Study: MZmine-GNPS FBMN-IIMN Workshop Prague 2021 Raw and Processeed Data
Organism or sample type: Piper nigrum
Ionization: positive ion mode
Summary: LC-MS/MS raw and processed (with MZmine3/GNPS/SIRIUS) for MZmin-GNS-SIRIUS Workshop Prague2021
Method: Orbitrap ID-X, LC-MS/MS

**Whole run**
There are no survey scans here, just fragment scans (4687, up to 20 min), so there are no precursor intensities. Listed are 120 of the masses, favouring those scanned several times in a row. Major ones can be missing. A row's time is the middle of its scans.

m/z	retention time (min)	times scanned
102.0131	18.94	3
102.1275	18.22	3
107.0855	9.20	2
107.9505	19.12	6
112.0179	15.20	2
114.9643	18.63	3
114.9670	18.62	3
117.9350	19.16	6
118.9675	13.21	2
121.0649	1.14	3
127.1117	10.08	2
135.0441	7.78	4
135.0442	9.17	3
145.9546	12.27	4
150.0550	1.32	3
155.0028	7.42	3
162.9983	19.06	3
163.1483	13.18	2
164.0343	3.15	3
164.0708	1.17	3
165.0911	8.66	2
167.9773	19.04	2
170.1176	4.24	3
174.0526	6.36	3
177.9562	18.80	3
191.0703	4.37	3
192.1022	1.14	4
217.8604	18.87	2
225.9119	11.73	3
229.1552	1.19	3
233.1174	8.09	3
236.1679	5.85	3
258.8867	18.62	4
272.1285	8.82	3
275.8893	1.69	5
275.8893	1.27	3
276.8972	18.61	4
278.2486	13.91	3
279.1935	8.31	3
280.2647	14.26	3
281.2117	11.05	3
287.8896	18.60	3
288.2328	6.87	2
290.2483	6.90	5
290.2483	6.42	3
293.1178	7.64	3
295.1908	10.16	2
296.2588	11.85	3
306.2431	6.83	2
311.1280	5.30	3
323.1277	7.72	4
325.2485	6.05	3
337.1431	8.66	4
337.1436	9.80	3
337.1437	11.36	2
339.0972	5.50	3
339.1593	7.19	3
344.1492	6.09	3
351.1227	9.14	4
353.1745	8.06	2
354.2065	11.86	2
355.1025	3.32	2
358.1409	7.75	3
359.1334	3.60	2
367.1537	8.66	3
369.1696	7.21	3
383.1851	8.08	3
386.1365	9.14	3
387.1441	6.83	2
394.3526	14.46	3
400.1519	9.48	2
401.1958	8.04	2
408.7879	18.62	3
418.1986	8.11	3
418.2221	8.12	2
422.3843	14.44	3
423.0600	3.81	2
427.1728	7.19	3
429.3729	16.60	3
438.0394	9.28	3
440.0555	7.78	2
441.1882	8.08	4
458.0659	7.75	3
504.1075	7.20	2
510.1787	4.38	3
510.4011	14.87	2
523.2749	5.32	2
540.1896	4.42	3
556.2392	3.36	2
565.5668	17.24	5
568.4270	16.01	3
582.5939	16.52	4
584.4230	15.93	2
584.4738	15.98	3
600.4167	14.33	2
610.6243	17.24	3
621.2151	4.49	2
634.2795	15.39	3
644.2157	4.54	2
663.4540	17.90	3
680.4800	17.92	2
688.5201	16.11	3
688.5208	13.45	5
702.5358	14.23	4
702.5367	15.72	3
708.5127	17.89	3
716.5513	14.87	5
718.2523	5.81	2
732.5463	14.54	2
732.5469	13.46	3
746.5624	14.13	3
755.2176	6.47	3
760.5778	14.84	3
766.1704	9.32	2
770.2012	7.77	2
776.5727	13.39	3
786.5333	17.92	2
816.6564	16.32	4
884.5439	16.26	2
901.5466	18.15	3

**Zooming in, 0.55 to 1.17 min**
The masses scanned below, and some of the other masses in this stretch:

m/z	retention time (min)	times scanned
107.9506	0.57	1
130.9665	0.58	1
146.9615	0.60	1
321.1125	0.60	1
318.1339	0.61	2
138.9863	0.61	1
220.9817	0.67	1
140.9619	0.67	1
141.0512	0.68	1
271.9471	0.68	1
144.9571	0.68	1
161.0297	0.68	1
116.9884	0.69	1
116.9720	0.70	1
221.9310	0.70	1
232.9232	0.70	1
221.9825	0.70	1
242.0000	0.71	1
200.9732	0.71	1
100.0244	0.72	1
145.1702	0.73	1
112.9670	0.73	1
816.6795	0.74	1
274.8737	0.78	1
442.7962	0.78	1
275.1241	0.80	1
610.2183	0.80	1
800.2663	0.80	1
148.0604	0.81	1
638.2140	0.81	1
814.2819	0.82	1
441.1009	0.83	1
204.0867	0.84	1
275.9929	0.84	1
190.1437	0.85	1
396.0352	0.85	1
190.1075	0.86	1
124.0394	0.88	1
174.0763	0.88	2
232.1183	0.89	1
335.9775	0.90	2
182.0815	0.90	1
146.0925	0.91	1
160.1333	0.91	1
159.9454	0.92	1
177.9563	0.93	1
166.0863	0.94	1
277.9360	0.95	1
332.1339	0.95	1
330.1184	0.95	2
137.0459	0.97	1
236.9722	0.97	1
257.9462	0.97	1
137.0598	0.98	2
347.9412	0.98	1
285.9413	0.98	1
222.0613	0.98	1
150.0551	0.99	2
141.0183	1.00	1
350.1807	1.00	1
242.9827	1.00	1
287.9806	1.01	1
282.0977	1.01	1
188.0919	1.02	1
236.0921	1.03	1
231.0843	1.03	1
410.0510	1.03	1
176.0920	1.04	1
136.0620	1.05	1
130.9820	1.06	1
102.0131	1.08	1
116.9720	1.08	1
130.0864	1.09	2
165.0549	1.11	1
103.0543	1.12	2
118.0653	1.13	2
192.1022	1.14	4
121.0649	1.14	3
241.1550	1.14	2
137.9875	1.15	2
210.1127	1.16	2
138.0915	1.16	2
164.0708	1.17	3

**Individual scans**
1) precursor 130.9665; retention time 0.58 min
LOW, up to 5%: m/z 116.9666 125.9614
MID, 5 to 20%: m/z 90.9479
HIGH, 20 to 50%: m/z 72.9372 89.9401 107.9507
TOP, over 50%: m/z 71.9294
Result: Likely inorganic or metal-containing ion.

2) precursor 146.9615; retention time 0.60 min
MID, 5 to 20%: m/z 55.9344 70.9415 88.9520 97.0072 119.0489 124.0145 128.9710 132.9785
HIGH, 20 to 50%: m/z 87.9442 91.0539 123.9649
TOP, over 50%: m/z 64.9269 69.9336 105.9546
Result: Likely inorganic or metal-containing ion.

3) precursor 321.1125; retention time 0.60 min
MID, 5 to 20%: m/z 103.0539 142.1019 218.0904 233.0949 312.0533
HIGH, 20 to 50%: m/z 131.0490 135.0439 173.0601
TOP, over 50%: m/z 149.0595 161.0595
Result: Composition C20H17O4+; not identified further.
Assigned peaks: 103.0539 C8H7+ | 131.0490 C9H7O+ (C11H10O3 lost) | 135.0439 C8H7O2+ (C12H10O2 lost) | 149.0595 C9H9O2+ (C11H8O2 lost) | 161.0595 C10H9O2+ (C10H8O2 lost) | 173.0601 C11H9O2+ (C9H8O2 lost) | 233.0949 C17H13O+ (C3H4O3 lost)

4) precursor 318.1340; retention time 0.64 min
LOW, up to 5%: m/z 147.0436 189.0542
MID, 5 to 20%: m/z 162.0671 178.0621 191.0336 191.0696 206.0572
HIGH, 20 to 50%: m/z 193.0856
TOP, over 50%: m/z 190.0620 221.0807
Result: Level 2: Piperlongumine | C17H19NO5 | [M+H]+ | COc1cc(C=CC(=O)N2CCC=CC2=O)cc(OC)c1OC. Class: Phenylpropanoids and polyketides > Cinnamic acids and derivatives.
Assigned peaks: 147.0436 C9H7O2+ coumaroyl acylium | 162.0671 C10H10O2+• | 178.0621 C10H10O3+• | 189.0542 C11H9O3+ (C6H11NO2 lost) | 190.0620 C11H10O3+• | 191.0336 C10H7O4+ (C7H13NO lost) | 191.0696 C11H11O3+ (C6H9NO2 lost) | 193.0856 C11H13O3+ (C6H7NO2 lost) | 206.0572 C11H10O4+• | 221.0807 C12H13O4+ (C5H7NO lost)

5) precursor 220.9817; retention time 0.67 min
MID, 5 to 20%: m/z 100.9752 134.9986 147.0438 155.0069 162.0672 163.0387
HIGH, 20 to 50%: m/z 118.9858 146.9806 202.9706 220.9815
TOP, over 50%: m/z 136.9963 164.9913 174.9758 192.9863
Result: Neutral losses: H2O to 202.9706, CO to 192.9863, CH2O2 to 174.9758, C2H2O3 to 146.9806. Ranked ion formulas (unconfirmed): C4H7NaO7P+, score 0.42. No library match.

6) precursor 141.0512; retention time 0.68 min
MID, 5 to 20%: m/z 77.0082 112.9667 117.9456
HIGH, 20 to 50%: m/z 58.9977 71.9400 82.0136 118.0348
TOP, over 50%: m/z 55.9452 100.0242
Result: Probably not a sample metabolite as such: magnesium adduct ion, MgC4H9N2O2+.

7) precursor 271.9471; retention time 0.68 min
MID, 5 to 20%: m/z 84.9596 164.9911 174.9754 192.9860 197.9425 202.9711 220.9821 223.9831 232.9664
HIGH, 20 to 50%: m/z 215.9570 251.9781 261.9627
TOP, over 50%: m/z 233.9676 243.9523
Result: Likely inorganic or metal-containing ion.

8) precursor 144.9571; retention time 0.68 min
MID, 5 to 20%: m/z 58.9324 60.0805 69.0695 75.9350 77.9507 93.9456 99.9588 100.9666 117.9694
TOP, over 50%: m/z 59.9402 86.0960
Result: Likely inorganic or metal-containing ion.

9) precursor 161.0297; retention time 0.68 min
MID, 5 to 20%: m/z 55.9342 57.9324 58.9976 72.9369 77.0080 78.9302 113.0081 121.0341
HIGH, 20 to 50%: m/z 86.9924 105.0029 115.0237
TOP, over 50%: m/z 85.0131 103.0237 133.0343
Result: Probably not a sample metabolite as such: magnesium adduct ion, MgC4H9O5+.

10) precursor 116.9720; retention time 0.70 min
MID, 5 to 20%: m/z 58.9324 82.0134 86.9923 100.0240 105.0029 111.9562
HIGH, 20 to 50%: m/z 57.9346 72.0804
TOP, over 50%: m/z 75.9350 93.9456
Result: Likely inorganic or metal-containing ion.

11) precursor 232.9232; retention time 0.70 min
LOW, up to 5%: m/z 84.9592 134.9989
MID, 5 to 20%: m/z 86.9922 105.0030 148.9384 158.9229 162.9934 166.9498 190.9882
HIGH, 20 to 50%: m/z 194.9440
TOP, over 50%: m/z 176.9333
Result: Likely inorganic or metal-containing ion.

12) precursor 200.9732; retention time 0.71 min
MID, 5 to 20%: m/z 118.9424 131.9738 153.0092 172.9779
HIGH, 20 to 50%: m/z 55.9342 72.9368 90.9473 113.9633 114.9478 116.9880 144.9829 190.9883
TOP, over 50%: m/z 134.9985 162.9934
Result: Tentative composition C11H2ClO2+. Much of the strong signal is not assigned to this ion.

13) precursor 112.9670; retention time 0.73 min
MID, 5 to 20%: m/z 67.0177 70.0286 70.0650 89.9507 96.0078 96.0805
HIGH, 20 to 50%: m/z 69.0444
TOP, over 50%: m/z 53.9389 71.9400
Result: No confident formula. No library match.

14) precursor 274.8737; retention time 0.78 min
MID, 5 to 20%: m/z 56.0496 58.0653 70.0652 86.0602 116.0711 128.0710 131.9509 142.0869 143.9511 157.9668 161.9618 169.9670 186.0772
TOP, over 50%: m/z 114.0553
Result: Small ions: 70.0652 C4H8N+, 58.0653 C3H8N+, 56.0496 C3H6N+. No confident formula. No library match.

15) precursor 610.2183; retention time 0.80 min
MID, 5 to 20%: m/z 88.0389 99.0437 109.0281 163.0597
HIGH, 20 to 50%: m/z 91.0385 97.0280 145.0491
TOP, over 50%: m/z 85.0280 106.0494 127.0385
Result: Small ions: 163.0597 C6H11O5+, 145.0491 C6H9O4+, 127.0385 C6H7O3+, 109.0281 C6H5O2+, 106.0494 C3H8NO3+, 99.0437 C5H7O2+, 97.0280 C5H5O2+, 91.0385 C3H7O3+, 88.0389 C3H6NO2+, 85.0280 C4H5O2+. Ranked ion formulas (unconfirmed): C34H32N3O8+, score 0.14. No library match.

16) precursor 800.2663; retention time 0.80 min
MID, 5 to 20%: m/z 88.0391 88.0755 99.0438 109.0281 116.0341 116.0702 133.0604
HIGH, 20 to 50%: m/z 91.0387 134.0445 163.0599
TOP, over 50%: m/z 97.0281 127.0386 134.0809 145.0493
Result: Small ions: 145.0493 C6H9O4+, 134.0809 C5H12NO3+, 127.0386 C6H7O3+, 116.0702 C5H10NO2+, 116.0341 C4H6NO3+, 109.0281 C6H5O2+, 99.0438 C5H7O2+, 97.0281 C5H5O2+, 91.0387 C3H7O3+, 88.0755 C4H10NO+, 88.0391 C3H6NO2+. No confident formula. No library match.

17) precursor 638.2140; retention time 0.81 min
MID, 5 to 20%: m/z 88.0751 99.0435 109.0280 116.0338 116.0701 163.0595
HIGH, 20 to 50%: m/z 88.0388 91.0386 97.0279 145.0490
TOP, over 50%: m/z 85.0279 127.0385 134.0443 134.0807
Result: Tentative composition C22H40NO20+.
Assigned peaks: 85.0279 C4H5O2+ | 91.0386 C3H7O3+ | 97.0279 C5H5O2+ | 99.0435 C5H7O2+ | 109.0280 C6H5O2+ | 127.0385 C6H7O3+ | 145.0490 C6H9O4+ | 163.0595 C6H11O5+

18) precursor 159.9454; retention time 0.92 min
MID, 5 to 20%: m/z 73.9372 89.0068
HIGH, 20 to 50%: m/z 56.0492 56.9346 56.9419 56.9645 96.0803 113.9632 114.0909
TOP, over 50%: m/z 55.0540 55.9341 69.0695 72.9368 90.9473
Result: Probably not a sample metabolite as such: iron adduct ion, FeC3H4O4+.

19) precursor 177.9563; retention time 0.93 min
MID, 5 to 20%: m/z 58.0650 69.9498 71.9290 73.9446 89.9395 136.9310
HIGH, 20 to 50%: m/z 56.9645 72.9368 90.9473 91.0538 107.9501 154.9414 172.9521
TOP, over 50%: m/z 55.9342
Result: Likely inorganic or metal-containing ion.

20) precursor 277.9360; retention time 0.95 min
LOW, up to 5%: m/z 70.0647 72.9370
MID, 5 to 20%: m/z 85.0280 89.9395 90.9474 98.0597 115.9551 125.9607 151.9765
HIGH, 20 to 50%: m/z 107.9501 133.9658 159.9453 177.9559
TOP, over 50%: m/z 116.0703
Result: Likely inorganic or metal-containing ion.

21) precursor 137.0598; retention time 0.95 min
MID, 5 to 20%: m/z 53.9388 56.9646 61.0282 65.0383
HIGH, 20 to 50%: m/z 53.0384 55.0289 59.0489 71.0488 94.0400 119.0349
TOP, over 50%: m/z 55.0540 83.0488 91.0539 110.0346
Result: Composition C8H9O2+; not identified further. May be an in-source fragment.
Assigned peaks: 53.0384 C4H5+ (C4H4O2 lost) | 55.0540 C4H7+ (C4H2O2 lost) | 61.0282 C2H5O2+ (C6H4 lost) | 65.0383 C5H5+ (C3H4O2 lost) | 71.0488 C4H7O+ (C4H2O lost) | 83.0488 C5H7O+ (C3H2O lost) | 91.0539 C7H7+ (CH2O2 lost)

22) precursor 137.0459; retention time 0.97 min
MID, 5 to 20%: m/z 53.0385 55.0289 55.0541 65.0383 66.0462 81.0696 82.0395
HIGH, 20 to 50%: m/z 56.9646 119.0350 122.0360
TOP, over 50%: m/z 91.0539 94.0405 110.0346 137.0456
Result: Likely Hypoxanthine, Oc1ncnc2nc[nH]c12 (C5H4N4O, [M+H]+). Likely class: Imidazopyrimidines.
Assigned peaks: 55.0289 C2H3N2+ (C3H2N2O lost) | 82.0395 C3H4N3+ (C2HNO lost) | 94.0405 C4H4N3+ (HNCO lost) | 110.0346 C4H4N3O+ (HCN lost) | 119.0350 C5H3N4+ (H2O lost) | 137.0456 precursor
Structure candidates for C5H4N4O [M+H]+, most likely first: 85% Hypoxanthine, Oc1ncnc2nc[nH]c12 | 15% none of these

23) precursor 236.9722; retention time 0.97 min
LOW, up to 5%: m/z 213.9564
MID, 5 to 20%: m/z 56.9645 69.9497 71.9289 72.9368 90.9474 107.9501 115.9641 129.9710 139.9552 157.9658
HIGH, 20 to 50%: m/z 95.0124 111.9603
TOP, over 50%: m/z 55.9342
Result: Likely inorganic or metal-containing ion.

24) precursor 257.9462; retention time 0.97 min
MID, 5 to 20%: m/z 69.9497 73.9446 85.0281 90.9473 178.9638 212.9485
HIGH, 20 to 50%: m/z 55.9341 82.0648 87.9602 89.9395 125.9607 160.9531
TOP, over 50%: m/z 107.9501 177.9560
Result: Likely inorganic or metal-containing ion.

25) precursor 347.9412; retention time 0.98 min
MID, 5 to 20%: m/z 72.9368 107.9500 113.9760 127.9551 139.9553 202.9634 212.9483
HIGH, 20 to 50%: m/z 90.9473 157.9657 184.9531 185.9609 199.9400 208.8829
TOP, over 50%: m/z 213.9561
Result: Likely inorganic or metal-containing ion.

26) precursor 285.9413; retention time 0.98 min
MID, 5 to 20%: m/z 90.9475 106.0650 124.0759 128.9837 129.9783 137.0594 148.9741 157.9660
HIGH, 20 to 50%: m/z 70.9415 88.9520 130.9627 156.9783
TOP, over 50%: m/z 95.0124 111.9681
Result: Likely inorganic or metal-containing ion.

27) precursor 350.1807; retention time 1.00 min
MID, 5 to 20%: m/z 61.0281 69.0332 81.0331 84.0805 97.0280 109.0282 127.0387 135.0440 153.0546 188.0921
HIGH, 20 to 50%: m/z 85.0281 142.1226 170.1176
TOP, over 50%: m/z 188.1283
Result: Ion C15H28NO8+, likely [M+H]+ of C15H27NO8; structure open.
Assigned peaks: 61.0281 C2H5O2+ | 69.0332 C4H5O+ | 81.0331 C5H5O+ | 84.0805 C5H10N+ | 85.0281 C4H5O2+ | 97.0280 C5H5O2+ | 109.0282 C6H5O2+ | 127.0387 C6H7O3+ | 135.0440 C8H7O2+ | 142.1226 C8H16NO+ | 153.0546 C8H9O3+ | 170.1176 C9H16NO2+ (C6H12O6 lost) | 188.0921 C8H14NO4+ (C7H14O4 lost) | 188.1283 C9H18NO3+ (C6H10O5 lost)

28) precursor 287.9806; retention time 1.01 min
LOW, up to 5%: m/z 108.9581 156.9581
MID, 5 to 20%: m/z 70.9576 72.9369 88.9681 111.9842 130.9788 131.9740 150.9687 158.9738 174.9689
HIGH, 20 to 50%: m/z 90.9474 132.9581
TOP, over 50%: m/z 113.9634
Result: Likely inorganic or metal-containing ion.

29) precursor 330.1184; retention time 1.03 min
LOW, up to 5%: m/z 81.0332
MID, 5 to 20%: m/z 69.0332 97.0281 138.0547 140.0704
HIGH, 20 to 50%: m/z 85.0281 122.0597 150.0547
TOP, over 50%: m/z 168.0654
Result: Composition C14H20NO8+; not identified further.
Assigned peaks: 69.0332 C4H5O+ | 81.0332 C5H5O+ | 85.0281 C4H5O2+ | 97.0281 C5H5O2+ | 122.0597 C7H8NO+ | 138.0547 C7H8NO2+ (C7H12O6 lost) | 140.0704 C7H10NO2+ (C7H10O6 lost) | 150.0547 C8H8NO2+ (C6H12O6 lost) | 168.0654 C8H10NO3+ (C6H10O5 lost)

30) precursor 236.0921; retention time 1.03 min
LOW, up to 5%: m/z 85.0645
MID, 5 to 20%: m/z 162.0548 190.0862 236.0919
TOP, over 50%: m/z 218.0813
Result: Composition C12H14NO4+; not identified further.
Assigned peaks: 85.0645 C5H9O+ (C7H5NO3 lost) | 162.0548 C9H8NO2+ (C3H6O2 lost) | 190.0862 C11H12NO2+ (CH2O2 lost) | 218.0813 C12H12NO3+ (H2O lost) | 236.0919 precursor

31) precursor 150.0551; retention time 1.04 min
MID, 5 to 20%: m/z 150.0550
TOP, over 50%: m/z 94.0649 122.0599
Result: Composition C8H8NO2+; not identified further.
Assigned peaks: 94.0649 C6H8N+ (C2O2 lost) | 122.0599 C7H8NO+ (CO lost) | 150.0550 precursor

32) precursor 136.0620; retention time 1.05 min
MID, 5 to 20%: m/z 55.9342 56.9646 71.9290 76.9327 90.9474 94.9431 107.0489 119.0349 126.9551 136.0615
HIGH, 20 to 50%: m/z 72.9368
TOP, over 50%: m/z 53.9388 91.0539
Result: Composition C5H6N5+; not identified further. Much of the strong signal is not assigned to this ion.

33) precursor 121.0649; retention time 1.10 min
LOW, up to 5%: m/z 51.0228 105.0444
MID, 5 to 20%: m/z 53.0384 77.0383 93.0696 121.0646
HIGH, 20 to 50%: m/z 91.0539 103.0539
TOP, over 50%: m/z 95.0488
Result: Composition C8H9O+; not identified further.
Assigned peaks: 51.0228 C4H3+ (C4H6O lost) | 53.0384 C4H5+ (C4H4O lost) | 77.0383 C6H5+ (C2H4O lost) | 91.0539 C7H7+ (CH2O lost) | 93.0696 C7H9+ (CO lost) | 95.0488 C6H7O+ (C2H2 lost) | 103.0539 C8H7+ (H2O lost) | 121.0646 precursor

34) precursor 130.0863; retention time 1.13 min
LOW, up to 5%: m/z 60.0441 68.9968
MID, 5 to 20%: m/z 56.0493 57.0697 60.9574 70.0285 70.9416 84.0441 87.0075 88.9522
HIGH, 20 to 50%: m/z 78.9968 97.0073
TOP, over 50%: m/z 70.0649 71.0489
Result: Ion C6H12NO2+, likely [M+H]+ of C6H11NO2; structure open.
Assigned peaks: 56.0493 C3H6N+ (C3H6O2 lost) | 57.0697 C4H9+ (C2H3NO2 lost) | 60.0441 C2H6NO+ (C4H6O lost) | 68.9968 C3HO2+ | 70.0285 C3H4NO+ (C3H8O lost) | 70.0649 C4H8N+ (C2H4O2 lost) | 71.0489 C4H7O+ (C2H5NO lost) | 84.0441 C4H6NO+ (C2H6O lost)
Structure candidates for C6H11NO2 [M+H]+, most likely first: 23% 4-Acetamidobutanal, CC(=O)NCCCC=O | 77% none of these

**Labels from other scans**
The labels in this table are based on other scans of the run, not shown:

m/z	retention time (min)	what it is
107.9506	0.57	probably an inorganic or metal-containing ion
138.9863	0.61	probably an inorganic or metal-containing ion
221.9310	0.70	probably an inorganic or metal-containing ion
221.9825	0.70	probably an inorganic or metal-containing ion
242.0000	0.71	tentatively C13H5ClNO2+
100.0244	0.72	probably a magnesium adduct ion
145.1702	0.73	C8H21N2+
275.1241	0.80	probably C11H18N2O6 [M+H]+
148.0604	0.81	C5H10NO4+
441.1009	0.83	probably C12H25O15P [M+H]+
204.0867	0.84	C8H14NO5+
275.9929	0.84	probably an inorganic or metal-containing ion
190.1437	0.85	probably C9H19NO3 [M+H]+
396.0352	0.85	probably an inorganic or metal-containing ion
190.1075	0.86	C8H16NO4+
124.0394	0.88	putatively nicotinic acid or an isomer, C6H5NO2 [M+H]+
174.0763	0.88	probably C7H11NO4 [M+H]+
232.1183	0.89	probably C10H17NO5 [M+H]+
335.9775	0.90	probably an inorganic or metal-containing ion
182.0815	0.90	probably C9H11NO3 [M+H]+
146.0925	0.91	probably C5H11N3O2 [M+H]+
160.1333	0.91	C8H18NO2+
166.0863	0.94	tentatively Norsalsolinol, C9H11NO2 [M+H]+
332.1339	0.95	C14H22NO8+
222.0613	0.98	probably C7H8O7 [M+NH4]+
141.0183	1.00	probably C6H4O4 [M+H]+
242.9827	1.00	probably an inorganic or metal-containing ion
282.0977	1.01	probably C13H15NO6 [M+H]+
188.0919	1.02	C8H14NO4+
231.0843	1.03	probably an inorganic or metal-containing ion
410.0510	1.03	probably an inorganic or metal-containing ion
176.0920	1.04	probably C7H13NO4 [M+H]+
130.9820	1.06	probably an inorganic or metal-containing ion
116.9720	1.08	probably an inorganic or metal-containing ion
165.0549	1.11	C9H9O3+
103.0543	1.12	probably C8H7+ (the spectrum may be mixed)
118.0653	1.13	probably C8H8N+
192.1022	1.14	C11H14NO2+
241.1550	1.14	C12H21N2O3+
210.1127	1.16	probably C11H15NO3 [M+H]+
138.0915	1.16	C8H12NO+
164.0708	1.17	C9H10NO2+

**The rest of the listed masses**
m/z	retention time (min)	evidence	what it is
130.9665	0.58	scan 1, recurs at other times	probably an inorganic or metal-containing ion (perhaps background, or a peak's tail)
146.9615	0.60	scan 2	probably an inorganic or metal-containing ion
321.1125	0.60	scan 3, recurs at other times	C20H17O4+ (perhaps background, or a peak's tail)
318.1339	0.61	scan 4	putatively Piperlongumine, C17H19NO5 [M+H]+
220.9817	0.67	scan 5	unlabelled
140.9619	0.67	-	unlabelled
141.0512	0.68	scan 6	probably a magnesium adduct ion
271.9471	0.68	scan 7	probably an inorganic or metal-containing ion
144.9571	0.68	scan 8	probably an inorganic or metal-containing ion
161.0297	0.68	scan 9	probably a magnesium adduct ion
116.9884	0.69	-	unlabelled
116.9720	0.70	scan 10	probably an inorganic or metal-containing ion
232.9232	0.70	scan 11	probably an inorganic or metal-containing ion
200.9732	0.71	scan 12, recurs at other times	tentatively C11H2ClO2+ (the spectrum may be mixed) (perhaps background, or a peak's tail)
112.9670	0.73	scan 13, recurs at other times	unlabelled (perhaps background, or a peak's tail)
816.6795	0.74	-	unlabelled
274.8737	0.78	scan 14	unlabelled
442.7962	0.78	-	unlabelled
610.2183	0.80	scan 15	unlabelled
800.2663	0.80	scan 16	unlabelled
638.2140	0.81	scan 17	tentatively C22H40NO20+
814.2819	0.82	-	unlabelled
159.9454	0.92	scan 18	probably an iron adduct ion
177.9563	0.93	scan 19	probably an inorganic or metal-containing ion
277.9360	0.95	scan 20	probably an inorganic or metal-containing ion
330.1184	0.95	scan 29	C14H20NO8+
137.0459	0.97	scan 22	likely Hypoxanthine, C5H4N4O [M+H]+
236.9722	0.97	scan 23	probably an inorganic or metal-containing ion
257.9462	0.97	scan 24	probably an inorganic or metal-containing ion
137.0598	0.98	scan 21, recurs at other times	C8H9O2+ (perhaps background, or a peak's tail)
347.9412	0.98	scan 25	probably an inorganic or metal-containing ion
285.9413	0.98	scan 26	probably an inorganic or metal-containing ion
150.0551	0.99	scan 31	C8H8NO2+
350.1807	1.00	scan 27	probably C15H27NO8 [M+H]+
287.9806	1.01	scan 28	probably an inorganic or metal-containing ion
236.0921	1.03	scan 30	C12H14NO4+
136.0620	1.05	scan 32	probably C5H6N5+ (the spectrum may be mixed)
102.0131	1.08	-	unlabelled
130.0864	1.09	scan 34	probably C6H11NO2 [M+H]+
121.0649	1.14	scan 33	C8H9O+
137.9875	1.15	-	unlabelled